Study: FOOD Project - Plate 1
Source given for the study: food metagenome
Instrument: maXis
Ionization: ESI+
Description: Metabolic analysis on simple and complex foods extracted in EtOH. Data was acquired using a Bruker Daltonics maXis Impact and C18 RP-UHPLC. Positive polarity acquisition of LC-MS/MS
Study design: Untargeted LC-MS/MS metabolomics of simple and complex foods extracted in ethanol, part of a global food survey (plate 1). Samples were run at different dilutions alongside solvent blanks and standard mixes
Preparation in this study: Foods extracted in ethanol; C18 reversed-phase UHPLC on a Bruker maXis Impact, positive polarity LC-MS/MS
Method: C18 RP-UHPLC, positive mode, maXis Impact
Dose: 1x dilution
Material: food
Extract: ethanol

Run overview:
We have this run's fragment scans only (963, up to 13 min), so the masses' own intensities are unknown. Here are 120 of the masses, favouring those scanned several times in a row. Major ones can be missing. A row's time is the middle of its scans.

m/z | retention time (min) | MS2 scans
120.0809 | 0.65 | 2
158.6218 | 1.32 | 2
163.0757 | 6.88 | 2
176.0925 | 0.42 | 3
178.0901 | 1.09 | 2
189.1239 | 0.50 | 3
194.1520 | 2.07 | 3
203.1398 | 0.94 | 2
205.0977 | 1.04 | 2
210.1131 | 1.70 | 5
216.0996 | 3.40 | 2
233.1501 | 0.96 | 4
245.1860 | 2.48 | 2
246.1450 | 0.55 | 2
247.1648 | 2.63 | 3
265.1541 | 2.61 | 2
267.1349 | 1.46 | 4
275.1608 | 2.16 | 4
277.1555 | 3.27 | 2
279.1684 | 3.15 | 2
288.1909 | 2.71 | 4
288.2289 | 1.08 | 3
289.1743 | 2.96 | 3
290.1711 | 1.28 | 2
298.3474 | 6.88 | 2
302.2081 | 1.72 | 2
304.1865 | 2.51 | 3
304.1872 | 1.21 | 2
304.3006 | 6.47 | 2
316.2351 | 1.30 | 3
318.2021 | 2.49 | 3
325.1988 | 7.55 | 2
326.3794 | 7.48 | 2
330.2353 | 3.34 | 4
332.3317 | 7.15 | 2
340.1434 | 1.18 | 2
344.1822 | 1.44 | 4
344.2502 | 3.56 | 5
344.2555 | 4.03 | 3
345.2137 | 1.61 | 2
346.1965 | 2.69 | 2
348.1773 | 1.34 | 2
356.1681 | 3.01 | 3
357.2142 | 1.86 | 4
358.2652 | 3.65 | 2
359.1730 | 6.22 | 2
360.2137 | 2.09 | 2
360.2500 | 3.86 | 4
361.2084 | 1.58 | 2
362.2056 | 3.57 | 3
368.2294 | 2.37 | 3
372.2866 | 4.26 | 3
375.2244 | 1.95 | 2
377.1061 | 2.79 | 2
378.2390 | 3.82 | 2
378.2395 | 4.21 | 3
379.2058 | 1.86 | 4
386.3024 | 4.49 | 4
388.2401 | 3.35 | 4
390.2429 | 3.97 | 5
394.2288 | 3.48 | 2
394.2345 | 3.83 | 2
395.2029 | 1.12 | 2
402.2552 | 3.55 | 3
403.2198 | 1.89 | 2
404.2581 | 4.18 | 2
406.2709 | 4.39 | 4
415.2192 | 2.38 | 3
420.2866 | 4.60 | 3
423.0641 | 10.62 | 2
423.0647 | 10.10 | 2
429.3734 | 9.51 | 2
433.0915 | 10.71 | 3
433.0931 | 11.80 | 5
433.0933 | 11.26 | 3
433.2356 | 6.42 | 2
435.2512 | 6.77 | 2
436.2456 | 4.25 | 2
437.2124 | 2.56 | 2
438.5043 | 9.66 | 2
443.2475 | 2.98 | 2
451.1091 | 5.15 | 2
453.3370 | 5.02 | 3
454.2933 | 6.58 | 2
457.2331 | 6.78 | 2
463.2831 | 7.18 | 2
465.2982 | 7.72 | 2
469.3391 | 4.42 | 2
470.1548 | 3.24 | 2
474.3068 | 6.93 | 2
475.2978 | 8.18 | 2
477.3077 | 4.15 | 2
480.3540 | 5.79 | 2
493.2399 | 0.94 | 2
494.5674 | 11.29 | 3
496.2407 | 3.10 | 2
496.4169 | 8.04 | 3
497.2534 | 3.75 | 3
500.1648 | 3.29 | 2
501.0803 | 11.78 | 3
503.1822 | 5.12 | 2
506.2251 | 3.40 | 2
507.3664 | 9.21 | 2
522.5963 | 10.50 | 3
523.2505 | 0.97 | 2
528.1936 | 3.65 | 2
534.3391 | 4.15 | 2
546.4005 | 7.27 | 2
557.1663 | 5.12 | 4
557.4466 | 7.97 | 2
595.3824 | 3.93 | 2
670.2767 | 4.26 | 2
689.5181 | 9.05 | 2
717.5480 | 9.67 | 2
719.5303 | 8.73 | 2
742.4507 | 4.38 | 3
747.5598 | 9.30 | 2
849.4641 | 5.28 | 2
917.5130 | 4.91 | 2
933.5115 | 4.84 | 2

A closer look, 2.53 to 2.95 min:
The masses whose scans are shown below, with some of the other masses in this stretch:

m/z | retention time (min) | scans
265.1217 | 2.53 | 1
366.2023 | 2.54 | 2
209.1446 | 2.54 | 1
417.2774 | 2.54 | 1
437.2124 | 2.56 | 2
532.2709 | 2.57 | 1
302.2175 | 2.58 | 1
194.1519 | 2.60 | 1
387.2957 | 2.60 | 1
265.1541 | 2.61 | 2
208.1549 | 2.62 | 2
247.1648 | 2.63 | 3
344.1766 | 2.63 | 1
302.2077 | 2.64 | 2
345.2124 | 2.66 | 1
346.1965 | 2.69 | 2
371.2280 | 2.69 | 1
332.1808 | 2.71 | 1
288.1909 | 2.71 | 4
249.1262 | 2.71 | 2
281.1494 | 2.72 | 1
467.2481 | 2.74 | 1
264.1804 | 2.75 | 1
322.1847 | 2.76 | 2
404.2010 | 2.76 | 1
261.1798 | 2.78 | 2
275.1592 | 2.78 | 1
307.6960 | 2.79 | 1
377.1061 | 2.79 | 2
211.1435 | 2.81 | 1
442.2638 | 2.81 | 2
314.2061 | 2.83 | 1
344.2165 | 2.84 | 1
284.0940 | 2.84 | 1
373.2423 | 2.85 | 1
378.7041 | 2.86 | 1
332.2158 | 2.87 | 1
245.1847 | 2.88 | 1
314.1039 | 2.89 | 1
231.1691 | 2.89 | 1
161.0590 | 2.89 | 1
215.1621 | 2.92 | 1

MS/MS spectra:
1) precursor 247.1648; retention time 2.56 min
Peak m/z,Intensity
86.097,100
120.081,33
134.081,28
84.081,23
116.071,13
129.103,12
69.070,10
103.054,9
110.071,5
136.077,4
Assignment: C11H23N2O4+; most likely C11H22N2O4 as [M+H]+. No structure assigned. Confidence 0.96. Likely class: Carboxylic acids and derivatives.
Fragment ions: 136.077 C8H10NO+; 134.081 C5H12NO3+; 116.071 C5H10NO2+; 103.054 C8H7+; 86.097 C5H12N+; 84.081 C5H10N+; 69.070 C5H9+

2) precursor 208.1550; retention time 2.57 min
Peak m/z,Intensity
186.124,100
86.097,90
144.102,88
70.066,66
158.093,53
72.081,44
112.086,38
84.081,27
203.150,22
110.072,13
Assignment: Fragments with one fitting formula: 86.097 C5H12N+, 72.081 C4H10N+. Often a marker: 86.097 (leucine or isoleucine immonium); isomers are possible. No confident formula. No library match.

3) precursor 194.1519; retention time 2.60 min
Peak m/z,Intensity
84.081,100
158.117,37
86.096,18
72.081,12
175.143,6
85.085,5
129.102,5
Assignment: Fragments with one fitting formula: 86.096 C5H12N+, 84.081 C5H10N+, 72.081 C4H10N+. Often a marker: 86.096 (leucine or isoleucine immonium), 84.081 (lysine or pipecolate immonium); isomers are possible. No confident formula. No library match.

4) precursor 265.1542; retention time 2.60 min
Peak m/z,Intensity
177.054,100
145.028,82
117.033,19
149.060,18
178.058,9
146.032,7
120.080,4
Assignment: Neutral formula C14H20N2O3 ([M+H]+); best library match Feruloylputrescine, SMILES c1c(C=CC(=O)NCCCCN)ccc(O)c1OC.
Fragment ions: 177.054 C10H9O3+ feruloyl acylium; 149.060 C9H9O2+ (*C=Cc1ccc(O)c(OC)c1); 145.028 C9H5O2+; 117.033 C8H5O+

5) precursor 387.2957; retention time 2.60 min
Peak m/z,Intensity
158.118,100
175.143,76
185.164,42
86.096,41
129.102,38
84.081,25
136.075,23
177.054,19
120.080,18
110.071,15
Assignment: Fragments with one fitting formula: 158.118 C8H16NO2+, 110.071 C5H8N3+, 86.096 C5H12N+, 84.081 C5H10N+. Often a marker: 86.096 (leucine or isoleucine immonium), 84.081 (lysine or pipecolate immonium); isomers are possible. No confident formula. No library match.

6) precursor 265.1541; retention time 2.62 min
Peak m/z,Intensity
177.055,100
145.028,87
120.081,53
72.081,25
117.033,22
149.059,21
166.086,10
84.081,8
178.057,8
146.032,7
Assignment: Formula C14H20N2O3, ion [M+H]+. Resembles Feruloylputrescine (COc1cc(C=CC(=O)NCCCCN)ccc1O) but not peak for peak; possibly an isomer.
Fragment ions: 177.055 C10H9O3+ loss of C4H12N2; 145.028 C9H5O2+; 117.033 C8H5O+; 72.081 C4H10N+

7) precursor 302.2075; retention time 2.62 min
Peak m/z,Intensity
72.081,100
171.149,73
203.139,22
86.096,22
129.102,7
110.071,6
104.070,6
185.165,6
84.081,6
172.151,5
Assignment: C14H28N3O4+; most likely C14H27N3O4 as [M+H]+. No structure assigned. Confidence 0.95. Likely class: Polypeptides.
Fragment ions: 203.139 C9H19N2O3+ loss of C5H9NO; 185.165 C10H21N2O+; 171.149 C9H19N2O+; 110.071 C5H8N3+; 104.070 C4H10NO2+; 86.096 C5H12N+; 84.081 C5H10N+; 72.081 C4H10N+

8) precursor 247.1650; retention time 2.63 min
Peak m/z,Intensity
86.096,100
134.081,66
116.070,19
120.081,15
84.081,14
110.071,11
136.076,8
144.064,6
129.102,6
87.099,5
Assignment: C11H23N2O4+; most likely C11H22N2O4 as [M+H]+. No structure assigned. Confidence 0.98.
Fragment ions: 136.076 C8H10NO+; 134.081 C5H12NO3+; 116.070 C5H10NO2+; 86.096 C5H12N+; 84.081 C5H10N+

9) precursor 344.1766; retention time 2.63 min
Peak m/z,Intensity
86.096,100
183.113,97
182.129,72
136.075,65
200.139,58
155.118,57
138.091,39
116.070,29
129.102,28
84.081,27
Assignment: Fragments with one fitting formula: 116.070 C5H10NO2+, 86.096 C5H12N+, 84.081 C5H10N+. Often a marker: 86.096 (leucine or isoleucine immonium), 84.081 (lysine or pipecolate immonium); isomers are possible. No confident formula. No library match.

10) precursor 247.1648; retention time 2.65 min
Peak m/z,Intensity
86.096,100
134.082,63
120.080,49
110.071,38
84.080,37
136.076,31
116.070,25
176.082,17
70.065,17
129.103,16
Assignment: C11H23N2O4+; most likely C11H22N2O4 as [M+H]+. No structure assigned. Confidence 0.93. Likely class: Carboxylic acids and derivatives.
Fragment ions: 136.076 C8H10NO+; 134.082 C5H12NO3+; 86.096 C5H12N+; 84.080 C5H10N+; 70.065 C4H8N+

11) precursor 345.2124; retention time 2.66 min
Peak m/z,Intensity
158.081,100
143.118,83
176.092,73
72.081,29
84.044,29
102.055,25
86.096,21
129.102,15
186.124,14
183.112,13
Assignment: Fragments with one fitting formula: 102.055 C4H8NO2+, 86.096 C5H12N+, 84.044 C4H6NO+, 72.081 C4H10N+. Often a marker: 86.096 (leucine or isoleucine immonium), 84.044 (glutamate or glutamine fragment); isomers are possible. No confident formula. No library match.

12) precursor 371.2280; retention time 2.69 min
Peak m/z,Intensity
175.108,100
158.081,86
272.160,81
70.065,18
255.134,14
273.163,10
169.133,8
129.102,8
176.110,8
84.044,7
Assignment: C17H31N4O5+; most likely C17H30N4O5 as [M+H]+. No structure assigned. Confidence 0.98.
Structure candidates for C17H30N4O5 [M+H]+, most likely first: CCOC(=O)C(CCC(N)=O)NC(=O)C1CCCN1C(=O)C(N)C(C)C (in silico) 14%; something else 86%
Fragment ions: 272.160 C12H22N3O4+ loss of C5H9NO; 255.134 C12H19N2O4+; 175.108 C7H15N2O3+; 169.133 C9H17N2O+; 158.081 C7H12NO3+; 84.044 C4H6NO+; 70.065 C4H8N+

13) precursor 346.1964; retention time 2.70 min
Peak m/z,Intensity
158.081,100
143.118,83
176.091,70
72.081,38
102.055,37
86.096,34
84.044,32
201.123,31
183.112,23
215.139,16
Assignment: C15H28N3O6+; most likely C15H27N3O6 as [M+H]+. No structure assigned. Confidence 0.84.
Structure candidates for C15H27N3O6 [M+H]+, most likely first: CCOC(=O)C(CCC(=O)O)NC(=O)C(NC(=O)C(C)N)C(C)C (in silico) 14%; something else 86%
Fragment ions: 215.139 C10H19N2O3+; 201.123 C9H17N2O3+; 183.112 C9H15N2O2+; 176.091 C7H14NO4+; 158.081 C7H12NO3+; 143.118 C7H15N2O+; 102.055 C4H8NO2+; 86.096 C5H12N+; 84.044 C4H6NO+; 72.081 C4H10N+

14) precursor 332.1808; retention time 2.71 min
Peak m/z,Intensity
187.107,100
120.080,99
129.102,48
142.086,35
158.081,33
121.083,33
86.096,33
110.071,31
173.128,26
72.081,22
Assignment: Fragments with one fitting formula: 110.071 C5H8N3+, 86.096 C5H12N+, 72.081 C4H10N+. Often a marker: 110.071 (histidine immonium), 86.096 (leucine or isoleucine immonium); isomers are possible. No confident formula. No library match.

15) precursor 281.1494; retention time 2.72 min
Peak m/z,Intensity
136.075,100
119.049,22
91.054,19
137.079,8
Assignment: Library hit: Tyrosyl-Valine; C14H20N2O4; [M+H]+; CC(C)C(NC(=O)C(N)Cc1ccc(O)cc1)C(=O)O.
Fragment ions: 136.075 C8H10NO+ tyrosine immonium; 119.049 C8H7O+; 91.054 C7H7+ benzyl/tropylium

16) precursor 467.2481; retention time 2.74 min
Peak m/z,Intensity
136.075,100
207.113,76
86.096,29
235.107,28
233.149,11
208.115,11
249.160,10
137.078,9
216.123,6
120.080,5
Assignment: C22H35N4O7+; most likely C22H34N4O7 as [M+H]+. No structure assigned. Confidence 0.98. Likely class: Polypeptides.
Structure candidates for C22H34N4O7 [M+H]+, most likely first: CC(C)CC(NC(=O)C(Cc1ccc(O)cc1)NC(=O)C(C)N)C(=O)NC(C(=O)O)C(C)O (in silico) 7%; CCC(C)C(NC(=O)C(Cc1ccc(O)cc1)NC(=O)C(C)N)C(=O)NC(C(=O)O)C(C)O (in silico) 3%; something else 90%
Fragment ions: 249.160 C14H21N2O2+; 216.123 C10H18NO4+; 207.113 C11H15N2O2+; 136.075 C8H10NO+; 86.096 C5H12N+

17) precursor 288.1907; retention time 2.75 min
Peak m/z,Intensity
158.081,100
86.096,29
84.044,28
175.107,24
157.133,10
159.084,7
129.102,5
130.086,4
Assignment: C13H26N3O4+; most likely C13H25N3O4 as [M+H]+. No structure assigned. Confidence 0.96.
Fragment ions: 175.107 C7H15N2O3+; 158.081 C7H12NO3+; 157.133 C8H17N2O+; 130.086 C6H12NO2+; 86.096 C5H12N+; 84.044 C4H6NO+

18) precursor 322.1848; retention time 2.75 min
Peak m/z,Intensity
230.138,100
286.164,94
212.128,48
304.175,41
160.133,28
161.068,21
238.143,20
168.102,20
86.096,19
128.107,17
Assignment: C14H28NO7+; most likely C14H27NO7 as [M+H]+. No structure assigned. Confidence 0.98.
Structure candidates for C14H27NO7 [M+H]+, most likely first: CCOC(=O)C(CC(C)C)NCC(=O)C(O)C(O)C(O)CO (in silico) 10%; something else 90%
Fragment ions: 304.175 C14H26NO6+ loss of H2O; 230.138 C11H20NO4+ loss of C3H8O3; 212.128 C11H18NO3+; 168.102 C9H14NO2+; 160.133 C8H18NO2+; 128.107 C7H14NO+; 86.096 C5H12N+

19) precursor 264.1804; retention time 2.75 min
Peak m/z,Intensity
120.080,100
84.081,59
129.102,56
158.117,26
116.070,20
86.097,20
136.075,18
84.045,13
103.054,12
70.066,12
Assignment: Fragments with one fitting formula: 116.070 C5H10NO2+, 86.097 C5H12N+, 84.081 C5H10N+, 70.066 C4H8N+. Often a marker: 86.097 (leucine or isoleucine immonium), 84.081 (lysine or pipecolate immonium); isomers are possible. No confident formula. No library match.

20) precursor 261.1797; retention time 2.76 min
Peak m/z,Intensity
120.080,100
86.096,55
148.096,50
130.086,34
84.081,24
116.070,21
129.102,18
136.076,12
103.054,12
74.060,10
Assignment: C12H25N2O4+; most likely C12H24N2O4 as [M+H]+. No structure assigned. Confidence 0.96.
Structure candidates for C12H24N2O4 [M+H]+, most likely first: CCC(C)C(N)C(=O)NC(C(=O)O)C(O)C(C)C (in silico) 11%; something else 89%
Fragment ions: 148.096 C6H14NO3+; 136.076 C8H10NO+; 130.086 C6H12NO2+; 116.070 C5H10NO2+; 103.054 C8H7+; 86.096 C5H12N+; 84.081 C5H10N+; 74.060 C3H8NO+

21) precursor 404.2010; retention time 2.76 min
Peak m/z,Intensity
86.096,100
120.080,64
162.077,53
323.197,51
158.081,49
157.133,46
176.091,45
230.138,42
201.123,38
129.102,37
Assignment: Fragments with one fitting formula: 86.096 C5H12N+. Often a marker: 86.096 (leucine or isoleucine immonium); isomers are possible. No confident formula. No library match.

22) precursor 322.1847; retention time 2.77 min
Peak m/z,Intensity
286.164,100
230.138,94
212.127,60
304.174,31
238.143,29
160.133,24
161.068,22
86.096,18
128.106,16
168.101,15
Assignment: Precursor loses H2O to 304.174, 2 H2O to 286.164, C6H10O5 to 160.133. Fragments with one fitting formula: 86.096 C5H12N+. Often a marker: 86.096 (leucine or isoleucine immonium); isomers are possible. No confident formula. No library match.

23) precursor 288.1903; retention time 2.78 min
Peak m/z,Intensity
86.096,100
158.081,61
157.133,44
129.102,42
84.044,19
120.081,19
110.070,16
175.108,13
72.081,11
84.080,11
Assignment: C13H26N3O4+; most likely C13H25N3O4 as [M+H]+. No structure assigned. Confidence 0.90. Likely class: Carboxylic acids and derivatives.
Fragment ions: 175.108 C7H15N2O3+; 158.081 C7H12NO3+; 157.133 C8H17N2O+; 86.096 C5H12N+; 84.080 C5H10N+; 84.044 C4H6NO+; 72.081 C4H10N+

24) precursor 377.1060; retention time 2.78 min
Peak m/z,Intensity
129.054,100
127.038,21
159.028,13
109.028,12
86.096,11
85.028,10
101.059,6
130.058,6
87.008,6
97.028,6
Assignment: Fragments with one fitting formula: 87.008 C3H3O3+, 86.096 C5H12N+, 85.028 C4H5O2+. No confident formula. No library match.

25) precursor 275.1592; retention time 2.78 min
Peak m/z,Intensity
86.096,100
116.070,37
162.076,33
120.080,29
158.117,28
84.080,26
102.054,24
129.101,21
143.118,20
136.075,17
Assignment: Precursor loses C5H8O4 to 143.118. Fragments with one fitting formula: 116.070 C5H10NO2+, 86.096 C5H12N+. Often a marker: 86.096 (leucine or isoleucine immonium); isomers are possible. No confident formula. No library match.

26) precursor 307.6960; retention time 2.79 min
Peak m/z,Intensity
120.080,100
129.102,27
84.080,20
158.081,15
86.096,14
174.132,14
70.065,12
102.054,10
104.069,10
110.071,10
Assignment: Fragments with one fitting formula: 86.096 C5H12N+, 84.080 C5H10N+, 70.065 C4H8N+. Often a marker: 84.080 (lysine or pipecolate immonium); isomers are possible. No confident formula. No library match.

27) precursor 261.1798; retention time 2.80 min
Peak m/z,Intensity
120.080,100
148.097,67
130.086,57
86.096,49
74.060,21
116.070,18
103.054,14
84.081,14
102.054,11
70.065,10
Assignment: C12H25N2O4+; most likely C12H24N2O4 as [M+H]+. No structure assigned. Confidence 0.96. Likely class: Carboxylic acids and derivatives.
Structure candidates for C12H24N2O4 [M+H]+, most likely first: CCC(C)C(N)C(=O)NC(C(=O)O)C(O)C(C)C (in silico) 11%; something else 89%
Fragment ions: 148.097 C6H14NO3+; 130.086 C6H12NO2+; 116.070 C5H10NO2+; 103.054 C8H7+; 86.096 C5H12N+; 84.081 C5H10N+; 74.060 C3H8NO+; 70.065 C4H8N+

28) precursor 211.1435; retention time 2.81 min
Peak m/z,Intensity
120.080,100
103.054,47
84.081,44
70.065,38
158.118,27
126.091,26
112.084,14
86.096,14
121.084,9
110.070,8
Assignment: Tentative composition C11H19N2O2+. This spectrum alone may not be enough to confirm it. Confidence 0.71.
Fragment ions: 158.118 C8H16NO2+ loss of C3H3N; 126.091 C7H12NO+ loss of C4H7NO; 103.054 C8H7+; 86.096 C5H12N+; 84.081 C5H10N+; 70.065 C4H8N+

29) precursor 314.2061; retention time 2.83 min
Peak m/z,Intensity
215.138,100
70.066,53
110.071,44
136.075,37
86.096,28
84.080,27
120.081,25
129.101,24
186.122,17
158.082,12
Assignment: Fragments with one fitting formula: 158.082 C7H12NO3+, 110.071 C5H8N3+, 86.096 C5H12N+, 70.066 C4H8N+. Often a marker: 110.071 (histidine immonium), 86.096 (leucine or isoleucine immonium), 70.066 (proline immonium); isomers are possible. No confident formula. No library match.

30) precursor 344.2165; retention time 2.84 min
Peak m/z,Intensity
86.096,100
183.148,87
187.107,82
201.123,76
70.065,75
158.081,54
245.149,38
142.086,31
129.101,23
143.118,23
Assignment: Fragments with one fitting formula: 142.086 C7H12NO2+, 86.096 C5H12N+, 70.065 C4H8N+. Often a marker: 86.096 (leucine or isoleucine immonium), 70.065 (proline immonium); isomers are possible. No confident formula. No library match.

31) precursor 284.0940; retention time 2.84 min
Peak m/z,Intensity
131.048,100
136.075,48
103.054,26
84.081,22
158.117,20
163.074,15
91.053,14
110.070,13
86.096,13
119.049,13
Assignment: Tentative composition C13H18NO4S+. A better scan would help confirm this.

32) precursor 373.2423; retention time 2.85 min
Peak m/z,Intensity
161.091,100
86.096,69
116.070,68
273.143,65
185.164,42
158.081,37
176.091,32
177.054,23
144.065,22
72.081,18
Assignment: Fragments with one fitting formula: 144.065 C6H10NO3+, 86.096 C5H12N+, 72.081 C4H10N+. Often a marker: 86.096 (leucine or isoleucine immonium); isomers are possible. No confident formula. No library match.

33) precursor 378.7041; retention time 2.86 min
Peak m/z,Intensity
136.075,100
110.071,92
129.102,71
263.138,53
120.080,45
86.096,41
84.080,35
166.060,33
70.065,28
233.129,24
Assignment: Fragments with one fitting formula: 86.096 C5H12N+, 84.080 C5H10N+, 70.065 C4H8N+. Often a marker: 86.096 (leucine or isoleucine immonium), 84.080 (lysine or pipecolate immonium), 70.065 (proline immonium); isomers are possible. No confident formula. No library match.

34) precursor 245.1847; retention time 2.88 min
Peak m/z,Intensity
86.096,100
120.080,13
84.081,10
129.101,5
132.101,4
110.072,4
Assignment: [M+H]+ of C12H24N2O3; probably H-Ile-Leu-OH, CCC(C)C(N)C(=O)NC(CC(C)C)C(=O)O or a near isomer. Confidence 0.78. Likely class: Carboxylic acids and derivatives.
Fragment ions: 132.101 C6H14NO2+; 86.096 C5H12N+; 84.081 C5H10N+

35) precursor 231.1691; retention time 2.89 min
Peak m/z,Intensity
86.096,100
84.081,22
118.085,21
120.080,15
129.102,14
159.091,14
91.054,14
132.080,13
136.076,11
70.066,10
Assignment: Fragments with one fitting formula: 86.096 C5H12N+, 84.081 C5H10N+, 70.066 C4H8N+. Often a marker: 86.096 (leucine or isoleucine immonium), 84.081 (lysine or pipecolate immonium); isomers are possible. No confident formula. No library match.

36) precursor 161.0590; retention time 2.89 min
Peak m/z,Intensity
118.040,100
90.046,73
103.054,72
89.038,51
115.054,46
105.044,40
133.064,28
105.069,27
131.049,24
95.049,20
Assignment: Precursor loses CO to 133.064, CH2O to 131.049, CH2O2 to 115.054. Fragments with one fitting formula: 118.040 C6H4N3+, 115.054 C9H7+, 103.054 C8H7+, 89.038 C7H5+. No confident formula. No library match.

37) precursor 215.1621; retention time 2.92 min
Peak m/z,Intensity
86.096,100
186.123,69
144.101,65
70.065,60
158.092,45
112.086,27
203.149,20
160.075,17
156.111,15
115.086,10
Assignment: Fragments with one fitting formula: 158.092 C6H12N3O2+. Candidate ion formulas, none certain: C8H19N6O+ 0.16. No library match.

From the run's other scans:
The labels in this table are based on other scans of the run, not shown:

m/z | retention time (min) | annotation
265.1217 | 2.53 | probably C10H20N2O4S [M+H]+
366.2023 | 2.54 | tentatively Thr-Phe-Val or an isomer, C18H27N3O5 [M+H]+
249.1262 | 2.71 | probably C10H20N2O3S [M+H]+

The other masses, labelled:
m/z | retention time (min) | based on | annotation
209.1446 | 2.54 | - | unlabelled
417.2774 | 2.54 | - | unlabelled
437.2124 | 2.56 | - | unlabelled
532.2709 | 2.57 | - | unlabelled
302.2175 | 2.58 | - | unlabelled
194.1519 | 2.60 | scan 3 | unlabelled
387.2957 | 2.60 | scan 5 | unlabelled
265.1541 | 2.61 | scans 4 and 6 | putatively Feruloylputrescine, C14H20N2O3 [M+H]+
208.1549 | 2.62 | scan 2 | unlabelled
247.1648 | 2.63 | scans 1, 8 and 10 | probably C11H22N2O4 [M+H]+
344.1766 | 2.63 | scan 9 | unlabelled
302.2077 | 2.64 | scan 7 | probably C14H27N3O4 [M+H]+
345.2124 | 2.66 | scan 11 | unlabelled
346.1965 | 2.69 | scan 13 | probably C15H27N3O6 [M+H]+
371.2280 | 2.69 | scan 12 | probably C17H30N4O5 [M+H]+
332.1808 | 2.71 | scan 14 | unlabelled
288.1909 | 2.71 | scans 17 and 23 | probably C13H25N3O4 [M+H]+
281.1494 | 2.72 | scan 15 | putatively Tyrosyl-Valine, C14H20N2O4 [M+H]+
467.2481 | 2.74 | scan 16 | probably C22H34N4O7 [M+H]+
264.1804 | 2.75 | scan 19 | unlabelled
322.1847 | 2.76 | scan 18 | probably C14H27NO7 [M+H]+
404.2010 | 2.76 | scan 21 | unlabelled
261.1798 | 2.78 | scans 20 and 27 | probably C12H24N2O4 [M+H]+
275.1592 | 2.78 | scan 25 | unlabelled
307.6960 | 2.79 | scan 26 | unlabelled
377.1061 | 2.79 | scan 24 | unlabelled
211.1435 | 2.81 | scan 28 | tentatively C11H19N2O2+
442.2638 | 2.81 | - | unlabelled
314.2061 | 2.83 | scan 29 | unlabelled
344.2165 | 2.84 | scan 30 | unlabelled
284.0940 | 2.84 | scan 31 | tentatively C13H18NO4S+
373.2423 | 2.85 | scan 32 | unlabelled
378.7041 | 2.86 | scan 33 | unlabelled
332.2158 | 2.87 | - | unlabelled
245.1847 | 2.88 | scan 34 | likely H-Ile-Leu-OH or an isomer, C12H24N2O3 [M+H]+
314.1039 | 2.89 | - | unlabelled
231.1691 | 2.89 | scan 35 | unlabelled
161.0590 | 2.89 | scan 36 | unlabelled
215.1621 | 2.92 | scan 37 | unlabelled